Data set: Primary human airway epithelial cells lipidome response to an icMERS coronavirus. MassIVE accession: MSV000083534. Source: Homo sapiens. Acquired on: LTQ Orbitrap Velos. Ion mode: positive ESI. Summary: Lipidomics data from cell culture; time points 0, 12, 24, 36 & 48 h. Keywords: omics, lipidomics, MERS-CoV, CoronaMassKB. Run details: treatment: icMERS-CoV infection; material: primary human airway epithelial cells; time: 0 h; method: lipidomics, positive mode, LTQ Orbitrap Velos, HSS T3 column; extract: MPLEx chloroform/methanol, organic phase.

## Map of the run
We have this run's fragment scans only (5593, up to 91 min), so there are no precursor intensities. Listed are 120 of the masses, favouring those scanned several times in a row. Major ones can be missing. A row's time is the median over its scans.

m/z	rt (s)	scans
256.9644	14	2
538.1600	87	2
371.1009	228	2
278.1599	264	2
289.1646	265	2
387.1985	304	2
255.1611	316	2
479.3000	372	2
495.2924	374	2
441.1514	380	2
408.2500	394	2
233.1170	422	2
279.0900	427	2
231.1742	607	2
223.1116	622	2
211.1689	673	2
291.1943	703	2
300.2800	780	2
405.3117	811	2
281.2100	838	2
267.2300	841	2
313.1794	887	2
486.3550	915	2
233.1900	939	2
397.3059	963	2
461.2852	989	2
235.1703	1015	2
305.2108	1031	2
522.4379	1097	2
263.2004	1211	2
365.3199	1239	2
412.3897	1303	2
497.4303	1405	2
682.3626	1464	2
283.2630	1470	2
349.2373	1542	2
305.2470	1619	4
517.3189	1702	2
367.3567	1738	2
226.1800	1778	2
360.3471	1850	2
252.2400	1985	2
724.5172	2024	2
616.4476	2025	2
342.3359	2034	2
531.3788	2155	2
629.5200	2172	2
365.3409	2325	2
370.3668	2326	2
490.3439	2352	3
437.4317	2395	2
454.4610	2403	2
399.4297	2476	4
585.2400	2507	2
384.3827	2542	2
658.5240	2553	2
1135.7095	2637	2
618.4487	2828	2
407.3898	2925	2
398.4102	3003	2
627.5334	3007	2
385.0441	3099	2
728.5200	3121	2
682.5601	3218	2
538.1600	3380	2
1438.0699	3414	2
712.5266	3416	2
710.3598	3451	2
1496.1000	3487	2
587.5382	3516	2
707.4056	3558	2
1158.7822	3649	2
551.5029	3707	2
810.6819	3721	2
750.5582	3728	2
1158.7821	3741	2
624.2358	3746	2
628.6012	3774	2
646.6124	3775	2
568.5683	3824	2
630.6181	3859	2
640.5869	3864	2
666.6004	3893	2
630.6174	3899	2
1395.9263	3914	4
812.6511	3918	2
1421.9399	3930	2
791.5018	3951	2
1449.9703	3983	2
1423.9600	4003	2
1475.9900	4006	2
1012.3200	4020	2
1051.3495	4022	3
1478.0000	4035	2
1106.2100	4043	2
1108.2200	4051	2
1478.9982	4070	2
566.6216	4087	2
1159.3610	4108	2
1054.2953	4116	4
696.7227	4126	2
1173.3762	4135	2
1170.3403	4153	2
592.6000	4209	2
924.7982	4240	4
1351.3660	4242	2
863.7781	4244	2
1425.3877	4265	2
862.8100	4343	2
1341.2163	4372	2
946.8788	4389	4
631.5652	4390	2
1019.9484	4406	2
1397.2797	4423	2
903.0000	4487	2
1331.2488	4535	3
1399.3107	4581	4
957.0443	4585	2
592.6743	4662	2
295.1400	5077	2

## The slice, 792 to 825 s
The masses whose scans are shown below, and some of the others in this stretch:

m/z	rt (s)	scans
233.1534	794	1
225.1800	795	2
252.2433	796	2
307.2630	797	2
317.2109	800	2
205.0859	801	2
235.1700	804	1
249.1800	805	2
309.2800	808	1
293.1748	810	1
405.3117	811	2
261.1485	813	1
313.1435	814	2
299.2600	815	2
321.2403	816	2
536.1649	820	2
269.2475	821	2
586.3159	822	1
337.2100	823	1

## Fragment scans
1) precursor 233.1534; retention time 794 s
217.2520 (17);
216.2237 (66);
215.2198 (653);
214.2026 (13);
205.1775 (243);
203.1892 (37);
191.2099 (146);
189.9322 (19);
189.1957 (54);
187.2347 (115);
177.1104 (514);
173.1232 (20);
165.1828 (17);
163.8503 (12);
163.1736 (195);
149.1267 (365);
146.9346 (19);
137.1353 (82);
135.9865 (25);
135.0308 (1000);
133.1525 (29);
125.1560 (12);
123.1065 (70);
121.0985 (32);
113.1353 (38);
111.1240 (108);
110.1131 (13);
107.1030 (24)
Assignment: Composition C15H21O2+; not identified further. This scan alone may not settle the call. Some main peaks are unassigned, so the spectrum may be mixed.

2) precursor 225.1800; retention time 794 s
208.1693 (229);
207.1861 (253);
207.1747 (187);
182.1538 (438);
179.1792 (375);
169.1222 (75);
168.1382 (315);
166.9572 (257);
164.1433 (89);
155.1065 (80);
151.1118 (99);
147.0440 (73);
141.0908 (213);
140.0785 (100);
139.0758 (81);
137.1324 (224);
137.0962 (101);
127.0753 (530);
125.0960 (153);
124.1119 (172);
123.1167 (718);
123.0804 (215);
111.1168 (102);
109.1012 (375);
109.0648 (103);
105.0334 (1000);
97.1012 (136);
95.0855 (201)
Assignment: No annotation.

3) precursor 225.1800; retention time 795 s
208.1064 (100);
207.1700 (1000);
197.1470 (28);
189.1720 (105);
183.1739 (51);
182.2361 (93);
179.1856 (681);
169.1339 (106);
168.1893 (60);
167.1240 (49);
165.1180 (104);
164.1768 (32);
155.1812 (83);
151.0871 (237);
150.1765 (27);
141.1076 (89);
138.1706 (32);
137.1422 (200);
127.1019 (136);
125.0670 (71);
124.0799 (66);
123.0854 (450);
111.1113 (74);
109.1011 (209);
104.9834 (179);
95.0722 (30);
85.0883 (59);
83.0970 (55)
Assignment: Neutral losses: H2O to 207.1700.

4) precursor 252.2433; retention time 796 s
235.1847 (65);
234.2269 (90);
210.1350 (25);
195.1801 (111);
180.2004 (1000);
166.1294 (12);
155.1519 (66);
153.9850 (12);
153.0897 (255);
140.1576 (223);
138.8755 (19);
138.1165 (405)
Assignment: Composition C15H30N3+; not identified further. This scan alone may not settle the call. Some main peaks are unassigned, so the spectrum may be mixed.

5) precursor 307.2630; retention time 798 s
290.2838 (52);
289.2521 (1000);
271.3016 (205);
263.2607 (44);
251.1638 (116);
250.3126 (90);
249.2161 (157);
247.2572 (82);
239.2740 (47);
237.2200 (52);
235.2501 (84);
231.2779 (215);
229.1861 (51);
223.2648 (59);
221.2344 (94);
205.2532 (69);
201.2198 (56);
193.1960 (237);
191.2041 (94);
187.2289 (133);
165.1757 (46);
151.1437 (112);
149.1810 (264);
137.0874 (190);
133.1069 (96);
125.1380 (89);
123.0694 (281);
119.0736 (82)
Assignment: Composition C20H35O2+; not identified further. Some main peaks are unassigned, so the spectrum may be mixed.

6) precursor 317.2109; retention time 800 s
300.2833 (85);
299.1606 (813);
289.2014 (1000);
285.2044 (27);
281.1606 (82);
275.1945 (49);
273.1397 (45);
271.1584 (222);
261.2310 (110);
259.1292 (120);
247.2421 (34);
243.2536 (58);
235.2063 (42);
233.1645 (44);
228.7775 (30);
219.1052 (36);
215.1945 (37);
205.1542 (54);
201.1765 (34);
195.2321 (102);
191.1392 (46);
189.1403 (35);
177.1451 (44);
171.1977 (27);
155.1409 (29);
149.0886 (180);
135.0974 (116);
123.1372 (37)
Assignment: Composition C20H29O3+; not identified further. This scan alone may not settle the call. Some main peaks are unassigned, so the spectrum may be mixed.

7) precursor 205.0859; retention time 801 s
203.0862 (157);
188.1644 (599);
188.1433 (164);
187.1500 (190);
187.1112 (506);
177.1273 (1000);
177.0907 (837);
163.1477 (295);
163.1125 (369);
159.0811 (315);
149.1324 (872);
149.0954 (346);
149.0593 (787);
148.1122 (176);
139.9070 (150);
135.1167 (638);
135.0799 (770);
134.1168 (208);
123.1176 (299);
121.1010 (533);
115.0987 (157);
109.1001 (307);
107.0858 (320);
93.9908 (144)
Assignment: Tentative composition C12H13O3+.

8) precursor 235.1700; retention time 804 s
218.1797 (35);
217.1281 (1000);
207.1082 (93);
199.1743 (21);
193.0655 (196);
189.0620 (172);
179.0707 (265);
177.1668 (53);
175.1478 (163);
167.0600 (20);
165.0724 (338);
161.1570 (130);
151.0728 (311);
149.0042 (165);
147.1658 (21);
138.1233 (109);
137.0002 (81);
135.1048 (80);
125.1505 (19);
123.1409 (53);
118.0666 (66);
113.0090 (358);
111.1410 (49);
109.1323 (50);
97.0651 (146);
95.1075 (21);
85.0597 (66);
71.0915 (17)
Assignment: Tentative composition C15H23O2+. This scan alone may not settle the call. Some main peaks are unassigned, so the spectrum may be mixed.

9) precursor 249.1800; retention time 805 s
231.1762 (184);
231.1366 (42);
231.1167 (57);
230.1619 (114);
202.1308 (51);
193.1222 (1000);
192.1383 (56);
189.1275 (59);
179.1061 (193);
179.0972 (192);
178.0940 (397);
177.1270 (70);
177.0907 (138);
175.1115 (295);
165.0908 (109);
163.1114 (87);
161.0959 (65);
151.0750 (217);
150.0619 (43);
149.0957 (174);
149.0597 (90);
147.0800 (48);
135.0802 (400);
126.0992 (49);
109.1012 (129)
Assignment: Unknown.

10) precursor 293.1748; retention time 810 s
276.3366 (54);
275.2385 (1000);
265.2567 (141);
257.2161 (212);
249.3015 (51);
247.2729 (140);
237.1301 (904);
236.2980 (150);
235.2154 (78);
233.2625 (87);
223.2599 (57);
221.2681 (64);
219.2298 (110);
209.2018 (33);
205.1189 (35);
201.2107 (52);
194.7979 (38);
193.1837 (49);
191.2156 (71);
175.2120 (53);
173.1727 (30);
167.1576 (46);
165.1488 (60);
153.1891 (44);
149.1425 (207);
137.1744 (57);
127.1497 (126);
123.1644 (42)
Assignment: Composition C17H25O4+; not identified further. This scan alone may not settle the call. Some main peaks are unassigned, so the spectrum may be mixed.

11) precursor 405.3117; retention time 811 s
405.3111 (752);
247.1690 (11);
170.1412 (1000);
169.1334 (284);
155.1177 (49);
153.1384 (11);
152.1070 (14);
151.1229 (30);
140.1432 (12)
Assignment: Tentative formulas, best first: C24H41N2O3+ 0.54. If right, neutral C24H40N2O3, [M+H]+. Under C24H41N2O3+: assigned ions: 169.1334 C9H17N2O+, 155.1177 C8H15N2O+.

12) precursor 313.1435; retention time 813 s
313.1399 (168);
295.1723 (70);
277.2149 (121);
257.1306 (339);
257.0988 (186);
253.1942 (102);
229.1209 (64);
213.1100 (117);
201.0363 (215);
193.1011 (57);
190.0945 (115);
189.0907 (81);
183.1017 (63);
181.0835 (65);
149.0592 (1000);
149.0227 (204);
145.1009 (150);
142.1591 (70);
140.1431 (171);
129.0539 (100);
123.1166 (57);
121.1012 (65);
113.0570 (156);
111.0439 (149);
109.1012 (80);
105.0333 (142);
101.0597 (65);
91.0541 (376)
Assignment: Likely formula C19H20O4 ([M+H]+, ion C19H21O4+). Confidence 0.73.
Peak assignments:
- 91.0541 = C7H7+
- 101.0597 = C5H9O2+
- 105.0333 = C7H5O+
- 109.1012 = C8H13+
- 111.0439 = C6H7O2+
- 121.1012 = C9H13+
- 123.1166 = C9H15+
- 129.0539 = C6H9O3+
- 145.1009 = C11H13+
- 149.0227 = C8H5O3+
- 149.0592 = C9H9O2+
- 183.1017 = C10H15O3+
- 189.0907 = C12H13O2+
- 193.1011 = C15H13+
- 313.1399 = C19H21O4+ (precursor)

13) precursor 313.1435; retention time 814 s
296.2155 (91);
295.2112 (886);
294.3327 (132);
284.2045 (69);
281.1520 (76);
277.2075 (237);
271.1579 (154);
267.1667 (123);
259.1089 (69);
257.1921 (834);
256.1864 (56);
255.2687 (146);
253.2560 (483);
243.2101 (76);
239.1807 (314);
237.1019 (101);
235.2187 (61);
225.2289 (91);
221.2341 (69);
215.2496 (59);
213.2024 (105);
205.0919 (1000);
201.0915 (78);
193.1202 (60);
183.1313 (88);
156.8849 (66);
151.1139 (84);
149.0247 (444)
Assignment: Composition C19H21O4+; not identified further. This scan alone may not settle the call. Some main peaks are unassigned, so the spectrum may be mixed.

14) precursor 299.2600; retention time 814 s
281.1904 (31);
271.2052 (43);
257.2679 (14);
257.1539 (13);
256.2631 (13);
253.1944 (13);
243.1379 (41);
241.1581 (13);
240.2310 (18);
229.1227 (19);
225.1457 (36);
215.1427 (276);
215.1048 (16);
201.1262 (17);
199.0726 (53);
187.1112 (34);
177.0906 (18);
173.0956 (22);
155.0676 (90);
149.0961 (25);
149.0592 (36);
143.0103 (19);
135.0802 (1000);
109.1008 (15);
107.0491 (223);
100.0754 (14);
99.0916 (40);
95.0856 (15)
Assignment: No confident match or formula.

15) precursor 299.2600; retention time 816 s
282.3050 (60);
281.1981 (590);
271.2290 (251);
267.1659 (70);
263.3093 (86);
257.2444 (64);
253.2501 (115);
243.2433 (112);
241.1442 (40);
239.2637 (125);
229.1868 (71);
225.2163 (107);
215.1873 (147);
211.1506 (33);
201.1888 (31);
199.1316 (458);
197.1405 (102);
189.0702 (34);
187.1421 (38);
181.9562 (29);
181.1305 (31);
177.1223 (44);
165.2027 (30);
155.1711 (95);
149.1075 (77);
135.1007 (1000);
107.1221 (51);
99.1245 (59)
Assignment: Neutral losses: C2H4 to 271.2290.

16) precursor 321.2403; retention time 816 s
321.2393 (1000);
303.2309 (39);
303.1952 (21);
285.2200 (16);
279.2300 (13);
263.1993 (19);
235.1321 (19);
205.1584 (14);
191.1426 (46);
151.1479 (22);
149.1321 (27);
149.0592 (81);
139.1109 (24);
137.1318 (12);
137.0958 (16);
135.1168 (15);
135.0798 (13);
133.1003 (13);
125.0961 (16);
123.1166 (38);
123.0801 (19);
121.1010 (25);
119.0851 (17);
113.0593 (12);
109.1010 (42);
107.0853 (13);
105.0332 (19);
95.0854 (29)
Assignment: Neutral losses: H2O to 303.2309, 2 H2O to 285.2200, C2H2O to 279.2300. By mass alone: 151.1479 C11H19+, 149.1321 C11H17+, 137.1318 C10H17+, 137.0958 C9H13O+, 133.1003 C10H13+, 125.0961 C8H13O+, 123.1166 C9H15+, 121.1010 C9H13+, 119.0851 C9H11+, 109.1010 C8H13+, 107.0853 C8H11+, 95.0854 C7H11+.

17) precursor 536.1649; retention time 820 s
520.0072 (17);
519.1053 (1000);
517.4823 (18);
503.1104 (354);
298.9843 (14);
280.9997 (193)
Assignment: Likely siloxane background ion. This scan alone may not settle the call. Confidence 0.93.

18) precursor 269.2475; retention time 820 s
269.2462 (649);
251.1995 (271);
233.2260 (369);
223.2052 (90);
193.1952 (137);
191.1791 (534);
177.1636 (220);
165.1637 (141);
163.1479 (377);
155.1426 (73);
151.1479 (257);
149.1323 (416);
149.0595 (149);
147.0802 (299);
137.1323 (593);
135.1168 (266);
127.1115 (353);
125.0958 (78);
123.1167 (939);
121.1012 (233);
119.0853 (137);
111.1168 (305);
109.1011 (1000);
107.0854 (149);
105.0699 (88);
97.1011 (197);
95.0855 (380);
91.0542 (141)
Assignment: Likely formula C17H32O2 ([M+H]+, ion C17H33O2+). Confidence 0.85.
Peak assignments:
- 91.0542 = C7H7+
- 95.0855 = C7H11+
- 97.1011 = C7H13+
- 105.0699 = C8H9+
- 107.0854 = C8H11+
- 109.1011 = C8H13+
- 111.1168 = C8H15+
- 119.0853 = C9H11+
- 121.1012 = C9H13+
- 123.1167 = C9H15+
- 125.0958 = C8H13O+
- 127.1115 = C8H15O+
- 135.1168 = C10H15+
- 137.1323 = C10H17+
- 151.1479 = C11H19+
- 155.1426 = C10H19O+
- 165.1637 = C12H21+
- 191.1791 = C14H23+
- 193.1952 = C14H25+ (C3H8O2 lost)
- 223.2052 = C15H27O+ (C2H6O lost)
- 233.2260 = C17H29+ (2 H2O lost)
- 269.2462 = C17H33O2+ (precursor)

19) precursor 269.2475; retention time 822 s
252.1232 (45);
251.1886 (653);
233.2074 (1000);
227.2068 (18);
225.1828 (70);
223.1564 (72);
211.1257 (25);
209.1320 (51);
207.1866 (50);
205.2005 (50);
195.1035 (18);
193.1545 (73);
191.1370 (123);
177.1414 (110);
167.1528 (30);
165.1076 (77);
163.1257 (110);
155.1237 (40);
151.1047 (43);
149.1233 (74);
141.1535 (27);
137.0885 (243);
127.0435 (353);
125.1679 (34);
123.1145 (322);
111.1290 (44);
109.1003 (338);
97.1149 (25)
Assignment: Composition C17H33O2+; not identified further. This scan alone may not settle the call. Some main peaks are unassigned, so the spectrum may be mixed.

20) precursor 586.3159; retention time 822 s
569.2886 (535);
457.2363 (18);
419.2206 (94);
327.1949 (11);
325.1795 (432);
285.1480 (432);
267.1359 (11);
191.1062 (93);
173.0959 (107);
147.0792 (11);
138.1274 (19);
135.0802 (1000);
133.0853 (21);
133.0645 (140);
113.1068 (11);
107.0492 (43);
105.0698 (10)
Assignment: Tentatively CC(C)(c1ccc(O)cc1)c1ccc(OCC(O)COc2ccc(C(C)(C)c3ccc(OCC4CO4)cc3)cc2)cc1 or a related isomer (C36H40O6, [M+NH4]+). Confidence 0.50. Likely class: Benzene and substituted derivatives.
Possible structures for C36H40O6 [M+NH4]+ (probability):
- CC(C)(c1ccc(O)cc1)c1ccc(OCC(O)COc2ccc(C(C)(C)c3ccc(OCC4CO4)cc3)cc2)cc1 39%
- CC1(C)c2ccc(cc2)OCC(O)COc2ccc(cc2)C(C)(C)c2ccc(cc2)OCC(O)COc2ccc1cc2 32%
- not listed 29%
Peak assignments:
- 107.0492 = C7H7O+
- 133.0645 = C9H9O+
- 135.0802 = C9H11O+
- 173.0959 = C12H13O+
- 191.1062 = C12H15O2+
- 285.1480 = C18H21O3+
- 325.1795 = C21H25O3+
- 419.2206 = C27H31O4+
- 569.2886 = C36H41O6+ (NH3 lost)

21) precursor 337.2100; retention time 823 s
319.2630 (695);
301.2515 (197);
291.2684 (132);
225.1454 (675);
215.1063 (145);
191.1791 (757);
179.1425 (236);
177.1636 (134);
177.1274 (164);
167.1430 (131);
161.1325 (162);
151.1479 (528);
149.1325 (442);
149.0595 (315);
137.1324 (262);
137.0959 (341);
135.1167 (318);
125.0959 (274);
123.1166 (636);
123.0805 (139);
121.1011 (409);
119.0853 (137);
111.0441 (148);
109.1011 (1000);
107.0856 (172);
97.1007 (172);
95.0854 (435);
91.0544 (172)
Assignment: By mass alone: 167.1430 C11H19O+, 151.1479 C11H19+, 149.1325 C11H17+, 137.1324 C10H17+, 137.0959 C9H13O+, 135.1167 C10H15+, 125.0959 C8H13O+, 123.1166 C9H15+, 123.0805 C8H11O+, 121.1011 C9H13+, 119.0853 C9H11+, 111.0441 C6H7O2+, 109.1011 C8H13+, 107.0856 C8H11+, 97.1007 C7H13+, 95.0854 C7H11+, 91.0544 C7H7+. Often a marker: 91.0544 (benzyl or tropylium); isomers are possible.

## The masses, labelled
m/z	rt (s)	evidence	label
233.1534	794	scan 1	probably C15H21O2+ (the spectrum may be mixed)
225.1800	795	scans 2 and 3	unknown
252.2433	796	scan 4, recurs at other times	probably C15H30N3+ (the spectrum may be mixed) (perhaps background, or a peak's tail)
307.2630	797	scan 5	probably C20H35O2+ (the spectrum may be mixed)
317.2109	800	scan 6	probably C20H29O3+ (the spectrum may be mixed)
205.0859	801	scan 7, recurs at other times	tentatively C12H13O3+ (perhaps background, or a peak's tail)
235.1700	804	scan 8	tentatively C15H23O2+ (the spectrum may be mixed)
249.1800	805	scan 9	unknown
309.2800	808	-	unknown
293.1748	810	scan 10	probably C17H25O4+ (the spectrum may be mixed)
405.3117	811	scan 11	unknown
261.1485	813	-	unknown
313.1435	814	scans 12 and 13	probably C19H20O4 [M+H]+
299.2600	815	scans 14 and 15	unknown
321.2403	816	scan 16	unknown
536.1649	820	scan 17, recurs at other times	probably a siloxane background ion (perhaps background, or a peak's tail)
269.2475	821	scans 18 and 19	probably C17H32O2 [M+H]+
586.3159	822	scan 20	tentatively CC(C)(c1ccc(O)cc1)c1ccc(OCC(O)COc2ccc(C(C)(C)c3ccc(OCC4CO4)cc3)cc2)cc1 or an isomer, C36H40O6 [M+NH4]+, usually a lab contaminant
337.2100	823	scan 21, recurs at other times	unknown (perhaps background, or a peak's tail)